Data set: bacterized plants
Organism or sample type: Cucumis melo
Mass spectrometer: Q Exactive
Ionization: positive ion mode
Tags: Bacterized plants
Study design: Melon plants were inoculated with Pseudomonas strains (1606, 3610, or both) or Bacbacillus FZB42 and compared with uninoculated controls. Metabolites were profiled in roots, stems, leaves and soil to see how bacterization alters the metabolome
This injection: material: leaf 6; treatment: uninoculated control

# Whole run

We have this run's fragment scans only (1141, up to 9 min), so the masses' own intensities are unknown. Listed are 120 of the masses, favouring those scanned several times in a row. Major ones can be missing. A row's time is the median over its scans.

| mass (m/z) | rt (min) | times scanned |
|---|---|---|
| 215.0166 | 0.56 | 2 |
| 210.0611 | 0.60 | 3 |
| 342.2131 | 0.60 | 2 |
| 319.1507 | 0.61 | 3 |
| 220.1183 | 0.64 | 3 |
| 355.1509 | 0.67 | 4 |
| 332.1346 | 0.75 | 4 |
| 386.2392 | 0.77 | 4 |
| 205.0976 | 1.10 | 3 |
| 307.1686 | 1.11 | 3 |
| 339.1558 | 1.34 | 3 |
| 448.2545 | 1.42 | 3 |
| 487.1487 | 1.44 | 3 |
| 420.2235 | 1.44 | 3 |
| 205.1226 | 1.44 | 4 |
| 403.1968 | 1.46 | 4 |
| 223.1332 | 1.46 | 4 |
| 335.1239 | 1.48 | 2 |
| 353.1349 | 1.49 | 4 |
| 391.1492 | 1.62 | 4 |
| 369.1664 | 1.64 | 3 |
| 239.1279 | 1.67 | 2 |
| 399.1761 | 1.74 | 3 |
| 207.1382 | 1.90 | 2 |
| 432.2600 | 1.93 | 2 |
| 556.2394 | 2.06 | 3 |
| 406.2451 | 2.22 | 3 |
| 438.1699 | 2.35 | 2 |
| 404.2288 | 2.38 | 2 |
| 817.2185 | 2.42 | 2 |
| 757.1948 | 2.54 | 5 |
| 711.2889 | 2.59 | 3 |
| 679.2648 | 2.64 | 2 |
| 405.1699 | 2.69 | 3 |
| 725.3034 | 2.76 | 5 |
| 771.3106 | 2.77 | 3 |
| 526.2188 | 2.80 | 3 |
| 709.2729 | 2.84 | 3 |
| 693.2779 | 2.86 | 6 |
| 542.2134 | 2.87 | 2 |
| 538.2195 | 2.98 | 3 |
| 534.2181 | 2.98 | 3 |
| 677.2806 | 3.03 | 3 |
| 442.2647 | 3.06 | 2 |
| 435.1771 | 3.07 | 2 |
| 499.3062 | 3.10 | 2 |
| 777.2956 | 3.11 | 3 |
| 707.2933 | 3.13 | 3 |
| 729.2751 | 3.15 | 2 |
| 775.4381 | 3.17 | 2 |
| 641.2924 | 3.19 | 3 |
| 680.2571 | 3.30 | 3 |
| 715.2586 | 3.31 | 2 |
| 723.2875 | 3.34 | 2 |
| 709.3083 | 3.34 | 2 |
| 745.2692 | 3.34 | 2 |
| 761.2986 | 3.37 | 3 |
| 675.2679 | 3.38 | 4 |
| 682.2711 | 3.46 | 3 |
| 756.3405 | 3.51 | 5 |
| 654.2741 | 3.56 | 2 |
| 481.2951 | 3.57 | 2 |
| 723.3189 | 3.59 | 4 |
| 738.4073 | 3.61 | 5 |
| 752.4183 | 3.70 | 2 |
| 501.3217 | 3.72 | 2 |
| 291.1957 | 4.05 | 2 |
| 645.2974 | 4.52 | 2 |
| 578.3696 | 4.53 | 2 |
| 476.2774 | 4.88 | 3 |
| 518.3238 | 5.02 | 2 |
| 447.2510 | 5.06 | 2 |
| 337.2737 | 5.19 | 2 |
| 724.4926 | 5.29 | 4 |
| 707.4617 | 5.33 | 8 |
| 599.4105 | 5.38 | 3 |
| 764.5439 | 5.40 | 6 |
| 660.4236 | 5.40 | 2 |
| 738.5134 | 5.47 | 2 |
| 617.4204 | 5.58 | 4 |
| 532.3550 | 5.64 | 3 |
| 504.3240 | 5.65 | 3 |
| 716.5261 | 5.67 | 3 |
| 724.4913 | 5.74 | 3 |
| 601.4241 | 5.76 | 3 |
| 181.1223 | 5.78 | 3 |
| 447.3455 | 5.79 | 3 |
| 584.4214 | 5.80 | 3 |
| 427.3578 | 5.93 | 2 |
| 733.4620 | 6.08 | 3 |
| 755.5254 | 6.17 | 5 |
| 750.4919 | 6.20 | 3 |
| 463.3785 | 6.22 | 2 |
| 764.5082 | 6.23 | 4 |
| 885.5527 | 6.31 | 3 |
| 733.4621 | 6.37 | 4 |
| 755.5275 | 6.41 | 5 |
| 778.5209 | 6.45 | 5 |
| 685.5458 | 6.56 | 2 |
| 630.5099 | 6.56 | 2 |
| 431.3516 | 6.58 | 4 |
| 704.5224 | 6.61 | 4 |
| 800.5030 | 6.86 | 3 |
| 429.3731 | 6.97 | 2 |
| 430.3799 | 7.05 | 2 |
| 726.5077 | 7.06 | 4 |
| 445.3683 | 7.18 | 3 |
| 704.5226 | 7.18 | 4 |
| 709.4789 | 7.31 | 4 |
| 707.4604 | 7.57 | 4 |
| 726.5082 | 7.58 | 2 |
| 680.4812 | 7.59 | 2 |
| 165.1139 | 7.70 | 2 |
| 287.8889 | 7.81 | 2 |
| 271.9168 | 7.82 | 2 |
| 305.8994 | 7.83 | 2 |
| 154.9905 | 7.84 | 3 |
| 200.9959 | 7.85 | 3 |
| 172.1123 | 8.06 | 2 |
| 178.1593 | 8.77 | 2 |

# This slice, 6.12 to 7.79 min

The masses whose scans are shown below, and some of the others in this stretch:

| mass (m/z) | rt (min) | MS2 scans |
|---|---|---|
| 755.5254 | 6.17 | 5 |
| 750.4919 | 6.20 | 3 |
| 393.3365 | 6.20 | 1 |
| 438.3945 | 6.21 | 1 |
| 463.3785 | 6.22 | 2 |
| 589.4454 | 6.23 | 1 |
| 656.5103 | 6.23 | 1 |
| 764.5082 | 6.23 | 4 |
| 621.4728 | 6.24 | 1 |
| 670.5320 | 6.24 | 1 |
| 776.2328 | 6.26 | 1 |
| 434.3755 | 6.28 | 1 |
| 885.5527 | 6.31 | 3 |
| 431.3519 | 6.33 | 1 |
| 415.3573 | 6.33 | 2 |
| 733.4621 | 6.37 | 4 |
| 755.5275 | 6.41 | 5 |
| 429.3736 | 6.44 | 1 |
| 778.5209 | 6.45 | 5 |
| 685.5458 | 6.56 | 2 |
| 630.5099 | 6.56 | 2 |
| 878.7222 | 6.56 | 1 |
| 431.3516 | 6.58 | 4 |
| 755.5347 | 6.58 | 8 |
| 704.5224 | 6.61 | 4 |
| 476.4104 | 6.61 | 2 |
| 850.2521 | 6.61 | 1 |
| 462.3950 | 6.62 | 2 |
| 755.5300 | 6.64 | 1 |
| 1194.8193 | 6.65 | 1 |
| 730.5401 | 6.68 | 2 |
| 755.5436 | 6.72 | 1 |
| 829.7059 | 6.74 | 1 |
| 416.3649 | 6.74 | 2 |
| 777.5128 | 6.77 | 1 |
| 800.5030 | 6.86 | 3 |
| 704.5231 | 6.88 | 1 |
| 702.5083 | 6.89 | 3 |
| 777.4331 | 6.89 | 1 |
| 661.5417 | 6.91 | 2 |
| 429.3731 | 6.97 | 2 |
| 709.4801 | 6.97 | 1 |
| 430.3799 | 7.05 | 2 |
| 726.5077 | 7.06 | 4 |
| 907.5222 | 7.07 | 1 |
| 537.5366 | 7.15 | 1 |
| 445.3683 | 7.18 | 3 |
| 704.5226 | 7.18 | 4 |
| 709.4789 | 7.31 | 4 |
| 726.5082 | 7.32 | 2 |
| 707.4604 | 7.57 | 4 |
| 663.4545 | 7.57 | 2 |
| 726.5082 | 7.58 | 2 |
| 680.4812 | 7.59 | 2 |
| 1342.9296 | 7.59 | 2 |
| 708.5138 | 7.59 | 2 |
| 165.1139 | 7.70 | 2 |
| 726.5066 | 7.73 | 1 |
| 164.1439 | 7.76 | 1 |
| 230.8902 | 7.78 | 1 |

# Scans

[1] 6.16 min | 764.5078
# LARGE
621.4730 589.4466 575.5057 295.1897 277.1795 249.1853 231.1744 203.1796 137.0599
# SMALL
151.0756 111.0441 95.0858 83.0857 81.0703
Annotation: Low-mass fragments fit 151.0756 C9H11O2+, 137.0599 C8H9O2+, 111.0441 C6H7O2+, 95.0858 C7H11+, 83.0857 C6H11+, 81.0703 C6H9+. No confident formula. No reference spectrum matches.

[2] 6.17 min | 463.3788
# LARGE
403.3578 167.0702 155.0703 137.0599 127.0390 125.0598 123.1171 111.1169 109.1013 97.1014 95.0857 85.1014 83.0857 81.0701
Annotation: Ion C29H51O4+, likely [M+H]+ of C29H50O4; structure open.
Ranked candidates for C29H50O4 [M+H]+: 0.13 Alpha-Tocospiro A, CC(=O)C1(O)C(C)=C(C)C(=O)C12CCC(C)(CCCC(C)CCCC(C)CCCC(C)C)O2; 0.05 CC(=O)C12OC(C)(CCCC(C)CCCC(C)CCCC(C)C)CCC1(O)C(=O)C(C)=C2C; 0.05 CC1=C(C)C(=O)C2(CCC(C)(O)CCCC(C)CCCC(C)CCCC(C)C)OC2(C)C1=O; 0.77 not listed
Peaks: 81.0701 = C6H9+; 83.0857 = C6H11+; 85.1014 = C6H13+; 95.0857 = C7H11+; 97.1014 = C7H13+; 109.1013 = C8H13+; 111.1169 = C8H15+; 123.1171 = C9H15+; 125.0598 = C7H9O2+; 127.0390 = C6H7O3+; 137.0599 = C8H9O2+; 155.0703 = C8H11O3+; 167.0702 = C9H11O3+; 403.3578 = C27H47O2+ loss of C2H4O2

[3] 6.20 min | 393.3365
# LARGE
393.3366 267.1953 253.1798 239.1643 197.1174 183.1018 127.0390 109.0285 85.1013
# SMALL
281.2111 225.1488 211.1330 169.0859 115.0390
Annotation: Low-mass fragments fit 127.0390 C6H7O3+, 115.0390 C5H7O3+, 109.0285 C6H5O2+, 85.1013 C6H13+. No confident formula. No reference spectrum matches.

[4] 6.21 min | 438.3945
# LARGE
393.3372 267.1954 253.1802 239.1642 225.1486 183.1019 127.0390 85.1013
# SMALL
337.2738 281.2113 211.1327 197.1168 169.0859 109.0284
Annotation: Precursor loses C2H7N to 393.3372. Low-mass fragments fit 127.0390 C6H7O3+, 109.0284 C6H5O2+, 85.1013 C6H13+. No confident formula. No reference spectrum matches.

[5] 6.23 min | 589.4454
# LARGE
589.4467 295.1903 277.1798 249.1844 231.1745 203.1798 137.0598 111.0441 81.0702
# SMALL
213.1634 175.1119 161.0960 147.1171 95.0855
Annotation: Low-mass fragments fit 147.1171 C11H15+, 111.0441 C6H7O2+, 95.0855 C7H11+, 81.0702 C6H9+. Ranked ion formulas (unconfirmed): C36H61O6+ 0.31. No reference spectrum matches.

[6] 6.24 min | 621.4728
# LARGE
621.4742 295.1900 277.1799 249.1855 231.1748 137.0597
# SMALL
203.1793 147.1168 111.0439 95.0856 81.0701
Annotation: Tentative composition C37H65O7+.
Peaks: 81.0701 = C6H9+; 95.0856 = C7H11+; 111.0439 = C6H7O2+; 137.0597 = C8H9O2+; 231.1748 = C16H23O+; 249.1855 = C16H25O2+; 277.1799 = C17H25O3+; 295.1900 = C17H27O4+; 621.4742 = C37H65O7+ precursor

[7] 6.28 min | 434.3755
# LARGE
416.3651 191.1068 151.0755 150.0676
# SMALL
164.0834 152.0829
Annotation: Precursor loses H2O to 416.3651. Ranked ion formulas (unconfirmed): C26H48N3O2+ 0.64. The first would be C26H47N3O2 as [M+H]+. Assuming C26H48N3O2+: peaks explained: 416.3651 C26H46N3O+, 191.1068 C12H15O2+, 151.0755 C9H11O2+. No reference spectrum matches.

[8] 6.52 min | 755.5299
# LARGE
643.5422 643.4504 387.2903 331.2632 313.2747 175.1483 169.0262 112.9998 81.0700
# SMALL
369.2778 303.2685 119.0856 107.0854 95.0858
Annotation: Low-mass fragments fit 119.0856 C9H11+, 107.0854 C8H11+, 95.0858 C7H11+, 81.0700 C6H9+. No confident formula. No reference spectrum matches.

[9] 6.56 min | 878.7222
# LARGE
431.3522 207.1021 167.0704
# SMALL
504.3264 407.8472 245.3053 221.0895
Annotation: Tentative composition C56H96NO6+. This ion alone may not settle the call.
Peaks: 167.0704 = C9H11O3+; 207.1021 = C12H15O3+; 431.3522 = C28H47O3+

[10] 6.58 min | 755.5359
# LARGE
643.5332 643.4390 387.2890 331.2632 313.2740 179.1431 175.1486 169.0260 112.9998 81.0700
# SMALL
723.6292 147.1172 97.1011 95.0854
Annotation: Low-mass fragments fit 147.1172 C11H15+, 97.1011 C7H13+, 95.0854 C7H11+, 81.0700 C6H9+. No confident formula. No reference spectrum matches.

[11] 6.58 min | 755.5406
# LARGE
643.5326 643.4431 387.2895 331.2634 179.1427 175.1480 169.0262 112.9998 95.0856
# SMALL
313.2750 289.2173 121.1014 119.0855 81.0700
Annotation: Tentatively the lipid PA 39:5 (C42H73O8P, [M+NH4]+). The selected precursor is its M+1 isotope peak.

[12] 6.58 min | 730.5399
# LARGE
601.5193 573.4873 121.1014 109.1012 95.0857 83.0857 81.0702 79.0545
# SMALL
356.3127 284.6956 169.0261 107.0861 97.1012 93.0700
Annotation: Tentative composition C40H77NO8P+.
Peaks: 79.0545 = C6H7+; 81.0702 = C6H9+; 83.0857 = C6H11+; 93.0700 = C7H9+; 95.0857 = C7H11+; 97.1012 = C7H13+; 107.0861 = C8H11+; 109.1012 = C8H13+; 121.1014 = C9H13+; 169.0261 = C4H10O5P+; 573.4873 = C37H65O4+; 601.5193 = C39H69O4+

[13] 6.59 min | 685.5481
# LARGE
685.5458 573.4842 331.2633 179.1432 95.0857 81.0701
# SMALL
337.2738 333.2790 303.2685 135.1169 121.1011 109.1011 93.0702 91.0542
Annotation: Ranked ion formulas (unconfirmed): C37H73N4O7+ 0.62. Assuming C37H73N4O7+: assigned ions: 573.4842 C32H65N2O6+, 337.2738 C21H37O3+, 333.2790 C22H37O2+, 331.2633 C22H35O2+, 303.2685 C21H35O+, 179.1432 C12H19O+, 135.1169 C10H15+, 121.1011 C9H13+, 109.1011 C8H13+, 95.0857 C7H11+, 93.0702 C7H9+, 91.0542 C7H7+, 81.0701 C6H9+. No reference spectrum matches.

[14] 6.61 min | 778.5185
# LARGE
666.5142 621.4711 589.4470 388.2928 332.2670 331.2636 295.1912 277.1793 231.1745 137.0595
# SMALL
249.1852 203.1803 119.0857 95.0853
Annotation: Low-mass fragments fit 119.0857 C9H11+, 95.0853 C7H11+. No confident formula. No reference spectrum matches.

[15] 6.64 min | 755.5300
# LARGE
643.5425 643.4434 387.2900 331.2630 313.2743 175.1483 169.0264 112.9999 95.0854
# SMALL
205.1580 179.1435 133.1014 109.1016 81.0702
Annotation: Low-mass fragments fit 133.1014 C10H13+, 109.1016 C8H13+, 95.0854 C7H11+, 81.0702 C6H9+. No confident formula. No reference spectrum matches.

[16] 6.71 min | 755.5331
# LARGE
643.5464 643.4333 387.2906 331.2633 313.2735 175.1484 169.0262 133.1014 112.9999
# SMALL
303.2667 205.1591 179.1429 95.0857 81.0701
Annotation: Low-mass fragments fit 133.1014 C10H13+, 95.0857 C7H11+, 81.0701 C6H9+. No confident formula. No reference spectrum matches.

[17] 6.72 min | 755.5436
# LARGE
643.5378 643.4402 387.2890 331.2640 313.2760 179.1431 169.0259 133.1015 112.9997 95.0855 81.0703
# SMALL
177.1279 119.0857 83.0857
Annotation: Tentative composition C42H77NO8P+. The selected precursor is its M+1 isotope peak.

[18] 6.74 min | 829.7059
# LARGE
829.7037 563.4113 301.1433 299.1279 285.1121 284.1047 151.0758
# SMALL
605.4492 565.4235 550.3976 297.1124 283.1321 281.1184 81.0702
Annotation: Low-mass fragments fit 151.0758 C9H11O2+, 81.0702 C6H9+. No confident formula. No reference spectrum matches.

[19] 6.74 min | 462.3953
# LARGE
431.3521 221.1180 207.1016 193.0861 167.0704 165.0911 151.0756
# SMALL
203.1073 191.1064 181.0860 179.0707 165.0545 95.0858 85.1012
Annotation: Precursor loses CH5N to 431.3521. Ranked ion formulas (unconfirmed): C29H52NO3+ 0.82. The first would be C29H51NO3 as [M+H]+. Assuming C29H52NO3+: fragment formulas: 431.3521 C28H47O3+, 221.1180 C13H17O3+, 207.1016 C12H15O3+, 193.0861 C11H13O3+, 181.0860 C10H13O3+, 167.0704 C9H11O3+, 165.0911 C10H13O2+, 165.0545 C9H9O3+, 151.0756 C9H11O2+, 95.0858 C7H11+. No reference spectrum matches.

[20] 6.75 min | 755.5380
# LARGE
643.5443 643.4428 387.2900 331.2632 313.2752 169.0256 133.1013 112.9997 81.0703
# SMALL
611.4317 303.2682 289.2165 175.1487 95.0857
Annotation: Low-mass fragments fit 133.1013 C10H13+, 95.0857 C7H11+, 81.0703 C6H9+. Ranked ion formulas (unconfirmed): C46H76O6P+ 0.49. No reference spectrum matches.

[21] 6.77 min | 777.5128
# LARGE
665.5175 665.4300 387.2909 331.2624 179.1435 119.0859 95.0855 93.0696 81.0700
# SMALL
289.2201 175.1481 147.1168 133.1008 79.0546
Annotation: Low-mass fragments fit 147.1168 C11H15+, 133.1008 C10H13+, 119.0859 C9H11+, 95.0855 C7H11+, 93.0696 C7H9+, 81.0700 C6H9+, 79.0546 C6H7+. No confident formula. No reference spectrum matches.

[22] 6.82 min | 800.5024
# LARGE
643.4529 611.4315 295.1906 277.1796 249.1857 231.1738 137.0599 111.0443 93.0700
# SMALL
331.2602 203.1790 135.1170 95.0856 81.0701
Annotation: Low-mass fragments fit 137.0599 C8H9O2+, 135.1170 C10H15+, 111.0443 C6H7O2+, 95.0856 C7H11+, 93.0700 C7H9+, 81.0701 C6H9+. No confident formula. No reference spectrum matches.

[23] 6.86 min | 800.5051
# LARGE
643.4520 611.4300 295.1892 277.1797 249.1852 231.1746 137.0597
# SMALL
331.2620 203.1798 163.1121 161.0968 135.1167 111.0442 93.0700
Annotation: Low-mass fragments fit 111.0442 C6H7O2+, 93.0700 C7H9+. No confident formula. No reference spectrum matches.

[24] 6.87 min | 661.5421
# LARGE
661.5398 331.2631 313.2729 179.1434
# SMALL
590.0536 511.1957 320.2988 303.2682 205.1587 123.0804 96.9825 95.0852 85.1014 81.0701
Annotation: Ranked ion formulas (unconfirmed): C41H73O6+ 0.51. The first would be C41H72O6 as [M+H]+. Assuming C41H73O6+: peaks explained: 331.2631 C22H35O2+, 313.2729 C19H37O3+, 303.2682 C21H35O+, 205.1587 C14H21O+, 179.1434 C12H19O+, 123.0804 C8H11O+, 95.0852 C7H11+, 85.1014 C6H13+, 81.0701 C6H9+. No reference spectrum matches.

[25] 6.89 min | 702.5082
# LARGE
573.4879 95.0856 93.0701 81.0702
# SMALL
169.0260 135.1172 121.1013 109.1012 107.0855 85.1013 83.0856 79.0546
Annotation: Tentatively CCC=CCC=CCC=CCCCCCCCC(=O)OC(COC(=O)CCCCCCCCCCCCCCC)COP(=O)(O)OC or a related isomer (C38H69O8P, [M+NH4]+). Class: Glycerophospholipids.
Peaks: 79.0546 = C6H7+; 81.0702 = C6H9+; 83.0856 = C6H11+; 85.1013 = C6H13+; 93.0701 = C7H9+; 95.0856 = C7H11+; 107.0855 = C8H11+; 109.1012 = C8H13+; 121.1013 = C9H13+; 169.0260 = C4H10O5P+; 573.4879 = C37H65O4+

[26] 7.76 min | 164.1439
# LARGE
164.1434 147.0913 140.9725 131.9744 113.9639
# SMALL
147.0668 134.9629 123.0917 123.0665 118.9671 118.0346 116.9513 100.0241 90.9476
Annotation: No confident formula. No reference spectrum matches.

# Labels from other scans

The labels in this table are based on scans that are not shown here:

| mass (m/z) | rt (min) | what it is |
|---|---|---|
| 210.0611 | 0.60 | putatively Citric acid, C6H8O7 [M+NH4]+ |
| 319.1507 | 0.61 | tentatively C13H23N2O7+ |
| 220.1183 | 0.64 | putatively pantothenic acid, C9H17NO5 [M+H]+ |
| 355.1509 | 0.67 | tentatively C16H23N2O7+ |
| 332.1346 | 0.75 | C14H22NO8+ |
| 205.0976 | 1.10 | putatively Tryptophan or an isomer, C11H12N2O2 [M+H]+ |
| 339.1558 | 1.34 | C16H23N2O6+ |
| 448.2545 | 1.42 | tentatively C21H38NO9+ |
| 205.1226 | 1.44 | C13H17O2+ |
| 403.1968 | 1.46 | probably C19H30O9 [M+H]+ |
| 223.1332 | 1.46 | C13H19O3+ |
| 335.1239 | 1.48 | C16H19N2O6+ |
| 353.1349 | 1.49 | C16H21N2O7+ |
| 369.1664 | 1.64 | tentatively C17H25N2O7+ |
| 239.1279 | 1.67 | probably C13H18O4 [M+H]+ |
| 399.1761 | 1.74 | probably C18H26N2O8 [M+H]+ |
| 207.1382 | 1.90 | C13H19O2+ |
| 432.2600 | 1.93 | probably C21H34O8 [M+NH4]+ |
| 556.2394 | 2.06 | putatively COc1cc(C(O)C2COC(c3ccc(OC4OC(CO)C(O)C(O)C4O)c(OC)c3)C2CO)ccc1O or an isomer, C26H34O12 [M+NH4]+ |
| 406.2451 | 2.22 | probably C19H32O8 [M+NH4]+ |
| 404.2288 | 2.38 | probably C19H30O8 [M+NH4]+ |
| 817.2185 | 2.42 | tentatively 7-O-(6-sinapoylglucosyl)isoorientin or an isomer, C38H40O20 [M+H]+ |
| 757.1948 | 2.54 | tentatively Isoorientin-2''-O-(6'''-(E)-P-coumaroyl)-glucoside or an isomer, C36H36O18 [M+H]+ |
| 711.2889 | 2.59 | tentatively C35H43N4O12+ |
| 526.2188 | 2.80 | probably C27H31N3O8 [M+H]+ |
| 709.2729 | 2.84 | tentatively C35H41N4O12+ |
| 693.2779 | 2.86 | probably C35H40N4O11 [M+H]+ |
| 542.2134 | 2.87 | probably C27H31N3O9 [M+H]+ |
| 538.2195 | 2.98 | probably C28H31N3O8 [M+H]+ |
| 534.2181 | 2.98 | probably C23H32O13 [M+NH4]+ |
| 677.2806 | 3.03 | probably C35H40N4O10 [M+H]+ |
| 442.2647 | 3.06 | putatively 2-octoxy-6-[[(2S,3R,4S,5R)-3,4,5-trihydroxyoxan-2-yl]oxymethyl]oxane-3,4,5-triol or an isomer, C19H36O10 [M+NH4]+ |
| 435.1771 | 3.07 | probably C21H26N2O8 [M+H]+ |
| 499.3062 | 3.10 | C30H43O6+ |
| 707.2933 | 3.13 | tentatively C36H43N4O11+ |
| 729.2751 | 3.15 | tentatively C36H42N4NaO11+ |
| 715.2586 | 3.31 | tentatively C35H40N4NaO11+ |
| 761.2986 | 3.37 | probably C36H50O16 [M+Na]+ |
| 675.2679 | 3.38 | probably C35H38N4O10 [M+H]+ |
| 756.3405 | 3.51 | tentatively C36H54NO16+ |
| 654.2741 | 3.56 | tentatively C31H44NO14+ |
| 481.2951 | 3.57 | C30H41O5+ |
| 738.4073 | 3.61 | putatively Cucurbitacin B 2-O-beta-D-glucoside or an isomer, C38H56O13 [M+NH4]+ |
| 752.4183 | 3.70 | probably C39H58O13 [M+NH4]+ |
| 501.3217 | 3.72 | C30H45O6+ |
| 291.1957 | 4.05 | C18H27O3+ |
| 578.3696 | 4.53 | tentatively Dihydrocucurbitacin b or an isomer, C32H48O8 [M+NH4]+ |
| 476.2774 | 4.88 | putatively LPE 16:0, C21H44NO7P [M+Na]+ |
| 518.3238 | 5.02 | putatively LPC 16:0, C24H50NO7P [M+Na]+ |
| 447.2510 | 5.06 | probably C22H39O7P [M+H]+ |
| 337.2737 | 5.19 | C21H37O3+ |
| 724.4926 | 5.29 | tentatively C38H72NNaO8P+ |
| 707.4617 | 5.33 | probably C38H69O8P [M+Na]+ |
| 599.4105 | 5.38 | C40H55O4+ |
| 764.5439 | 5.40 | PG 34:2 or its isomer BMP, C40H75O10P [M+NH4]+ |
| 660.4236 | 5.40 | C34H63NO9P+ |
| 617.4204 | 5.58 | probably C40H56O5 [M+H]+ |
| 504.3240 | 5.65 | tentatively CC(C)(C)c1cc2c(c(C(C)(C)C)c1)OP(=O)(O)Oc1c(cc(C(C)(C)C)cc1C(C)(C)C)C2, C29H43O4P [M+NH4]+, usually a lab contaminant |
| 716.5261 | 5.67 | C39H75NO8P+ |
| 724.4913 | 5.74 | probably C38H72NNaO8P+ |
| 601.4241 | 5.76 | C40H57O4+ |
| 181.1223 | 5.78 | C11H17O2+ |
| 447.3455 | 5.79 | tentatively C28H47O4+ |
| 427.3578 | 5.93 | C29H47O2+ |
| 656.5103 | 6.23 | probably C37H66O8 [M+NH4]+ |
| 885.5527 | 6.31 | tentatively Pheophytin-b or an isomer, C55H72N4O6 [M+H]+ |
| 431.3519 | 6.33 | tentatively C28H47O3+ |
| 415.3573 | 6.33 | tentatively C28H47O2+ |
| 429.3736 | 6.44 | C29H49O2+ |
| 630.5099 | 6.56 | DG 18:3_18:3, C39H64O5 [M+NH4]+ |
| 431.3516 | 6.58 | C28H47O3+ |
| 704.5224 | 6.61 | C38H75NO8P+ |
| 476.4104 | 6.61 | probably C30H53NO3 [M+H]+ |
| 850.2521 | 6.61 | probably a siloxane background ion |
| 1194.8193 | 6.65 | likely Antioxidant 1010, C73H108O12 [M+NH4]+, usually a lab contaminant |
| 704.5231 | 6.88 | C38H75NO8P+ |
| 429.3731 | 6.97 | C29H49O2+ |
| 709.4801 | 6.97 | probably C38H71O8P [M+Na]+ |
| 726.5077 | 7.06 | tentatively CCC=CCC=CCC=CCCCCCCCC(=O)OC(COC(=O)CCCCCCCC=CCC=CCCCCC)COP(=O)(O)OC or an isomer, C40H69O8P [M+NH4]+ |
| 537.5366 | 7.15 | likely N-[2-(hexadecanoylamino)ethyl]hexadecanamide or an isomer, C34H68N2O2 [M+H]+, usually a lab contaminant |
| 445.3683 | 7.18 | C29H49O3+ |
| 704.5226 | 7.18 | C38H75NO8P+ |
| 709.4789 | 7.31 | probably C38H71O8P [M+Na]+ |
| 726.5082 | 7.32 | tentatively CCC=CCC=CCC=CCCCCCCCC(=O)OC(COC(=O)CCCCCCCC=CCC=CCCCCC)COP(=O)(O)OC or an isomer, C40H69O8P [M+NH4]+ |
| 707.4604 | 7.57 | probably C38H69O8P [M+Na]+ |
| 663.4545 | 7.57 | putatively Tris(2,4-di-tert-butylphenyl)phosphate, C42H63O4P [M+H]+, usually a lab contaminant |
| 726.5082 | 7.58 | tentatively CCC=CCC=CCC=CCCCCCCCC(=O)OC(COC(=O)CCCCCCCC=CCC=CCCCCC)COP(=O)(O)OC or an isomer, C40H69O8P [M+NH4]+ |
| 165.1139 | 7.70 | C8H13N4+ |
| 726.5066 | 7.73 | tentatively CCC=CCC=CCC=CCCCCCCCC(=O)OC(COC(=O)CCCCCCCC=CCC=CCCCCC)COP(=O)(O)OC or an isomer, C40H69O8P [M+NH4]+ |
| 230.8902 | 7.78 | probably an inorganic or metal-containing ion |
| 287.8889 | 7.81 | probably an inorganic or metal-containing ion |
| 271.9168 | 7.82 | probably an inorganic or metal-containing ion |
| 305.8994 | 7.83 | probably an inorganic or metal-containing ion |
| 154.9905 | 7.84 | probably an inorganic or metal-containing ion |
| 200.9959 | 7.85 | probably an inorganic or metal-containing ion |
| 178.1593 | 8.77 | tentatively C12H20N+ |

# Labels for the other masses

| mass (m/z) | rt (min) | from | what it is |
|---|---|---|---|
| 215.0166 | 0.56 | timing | probably [M+Na]+ of the molecule that gives 210.0611 (putatively Citric acid) |
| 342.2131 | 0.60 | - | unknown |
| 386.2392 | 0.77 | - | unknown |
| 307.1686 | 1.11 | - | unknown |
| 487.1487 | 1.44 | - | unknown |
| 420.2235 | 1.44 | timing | probably [M+NH4]+ of the molecule that gives 403.1968 (C19H30O9) |
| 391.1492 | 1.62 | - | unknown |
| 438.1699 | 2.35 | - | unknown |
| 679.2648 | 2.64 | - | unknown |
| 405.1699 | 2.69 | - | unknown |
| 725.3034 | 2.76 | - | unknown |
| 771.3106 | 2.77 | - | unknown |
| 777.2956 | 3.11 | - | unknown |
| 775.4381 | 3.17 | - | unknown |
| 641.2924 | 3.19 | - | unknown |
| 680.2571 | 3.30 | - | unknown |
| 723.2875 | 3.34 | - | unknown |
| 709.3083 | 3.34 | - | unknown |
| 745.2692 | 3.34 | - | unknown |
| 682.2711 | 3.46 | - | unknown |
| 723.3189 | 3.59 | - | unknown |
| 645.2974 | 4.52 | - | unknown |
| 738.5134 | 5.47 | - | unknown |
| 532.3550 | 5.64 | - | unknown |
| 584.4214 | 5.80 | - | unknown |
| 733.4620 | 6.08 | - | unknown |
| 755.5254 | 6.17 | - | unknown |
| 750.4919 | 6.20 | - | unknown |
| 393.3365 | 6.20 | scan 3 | unknown |
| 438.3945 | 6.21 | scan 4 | unknown |
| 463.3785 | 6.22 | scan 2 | probably C29H50O4 [M+H]+ |
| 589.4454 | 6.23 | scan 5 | unknown |
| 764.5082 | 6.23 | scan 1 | unknown |
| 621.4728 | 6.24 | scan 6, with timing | probably [M+H-H2O]+ of the molecule that gives 656.5103 (C37H66O8) |
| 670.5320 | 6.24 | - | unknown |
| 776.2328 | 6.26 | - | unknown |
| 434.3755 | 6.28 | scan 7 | unknown |
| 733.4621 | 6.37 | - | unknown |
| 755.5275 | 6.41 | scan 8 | unknown |
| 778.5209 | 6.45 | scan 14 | unknown |
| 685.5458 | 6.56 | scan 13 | unknown |
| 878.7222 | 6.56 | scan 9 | tentatively C56H96NO6+ |
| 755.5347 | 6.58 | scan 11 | perhaps an isotope peak of C42H77NO8P+ |
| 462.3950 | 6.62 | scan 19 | unknown |
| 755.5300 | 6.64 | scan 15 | unknown |
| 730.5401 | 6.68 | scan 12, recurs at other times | tentatively C40H77NO8P+ (perhaps background, or a peak's tail) |
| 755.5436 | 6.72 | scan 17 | perhaps an isotope peak of C42H77NO8P+ |
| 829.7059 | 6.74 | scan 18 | unknown |
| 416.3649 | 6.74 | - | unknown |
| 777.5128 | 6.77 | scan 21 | unknown |
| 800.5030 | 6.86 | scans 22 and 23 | unknown |
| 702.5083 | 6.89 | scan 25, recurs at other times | tentatively CCC=CCC=CCC=CCCCCCCCC(=O)OC(COC(=O)CCCCCCCCCCCCCCC)COP(=O)(O)OC or an isomer, C38H69O8P [M+NH4]+ (perhaps background, or a peak's tail) |
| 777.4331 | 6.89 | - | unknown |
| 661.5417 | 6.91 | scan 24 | unknown |
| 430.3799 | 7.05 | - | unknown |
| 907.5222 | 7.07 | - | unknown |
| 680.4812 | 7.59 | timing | probably [M+NH4]+ of the molecule that gives 663.4545 (putatively Tris(2,4-di-tert-butylphenyl)phosphate), usually a lab contaminant |
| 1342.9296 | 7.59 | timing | probably [2M+NH4]+ of the molecule that gives 663.4545 (putatively Tris(2,4-di-tert-butylphenyl)phosphate), usually a lab contaminant |
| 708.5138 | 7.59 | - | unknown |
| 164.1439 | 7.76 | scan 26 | unknown |
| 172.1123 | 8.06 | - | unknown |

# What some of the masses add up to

- At 0.60 min, 2 masses probably come from one molecule, putatively Citric acid (C6H8O7): 210.0611 [M+NH4]+ and 215.0166 [M+Na]+.
- At 1.46 min, 2 masses probably come from one molecule, C19H30O9: 403.1968 [M+H]+ and 420.2235 [M+NH4]+.
- At 6.23 min, 2 masses probably come from one molecule, C37H66O8: 656.5103 [M+NH4]+ and 621.4728 [M+H-H2O]+.
- At 7.57 min, 3 masses probably come from one molecule, putatively Tris(2,4-di-tert-butylphenyl)phosphate (C42H63O4P), usually a lab contaminant: 663.4545 [M+H]+, 680.4812 [M+NH4]+ and 1342.9296 [2M+NH4]+.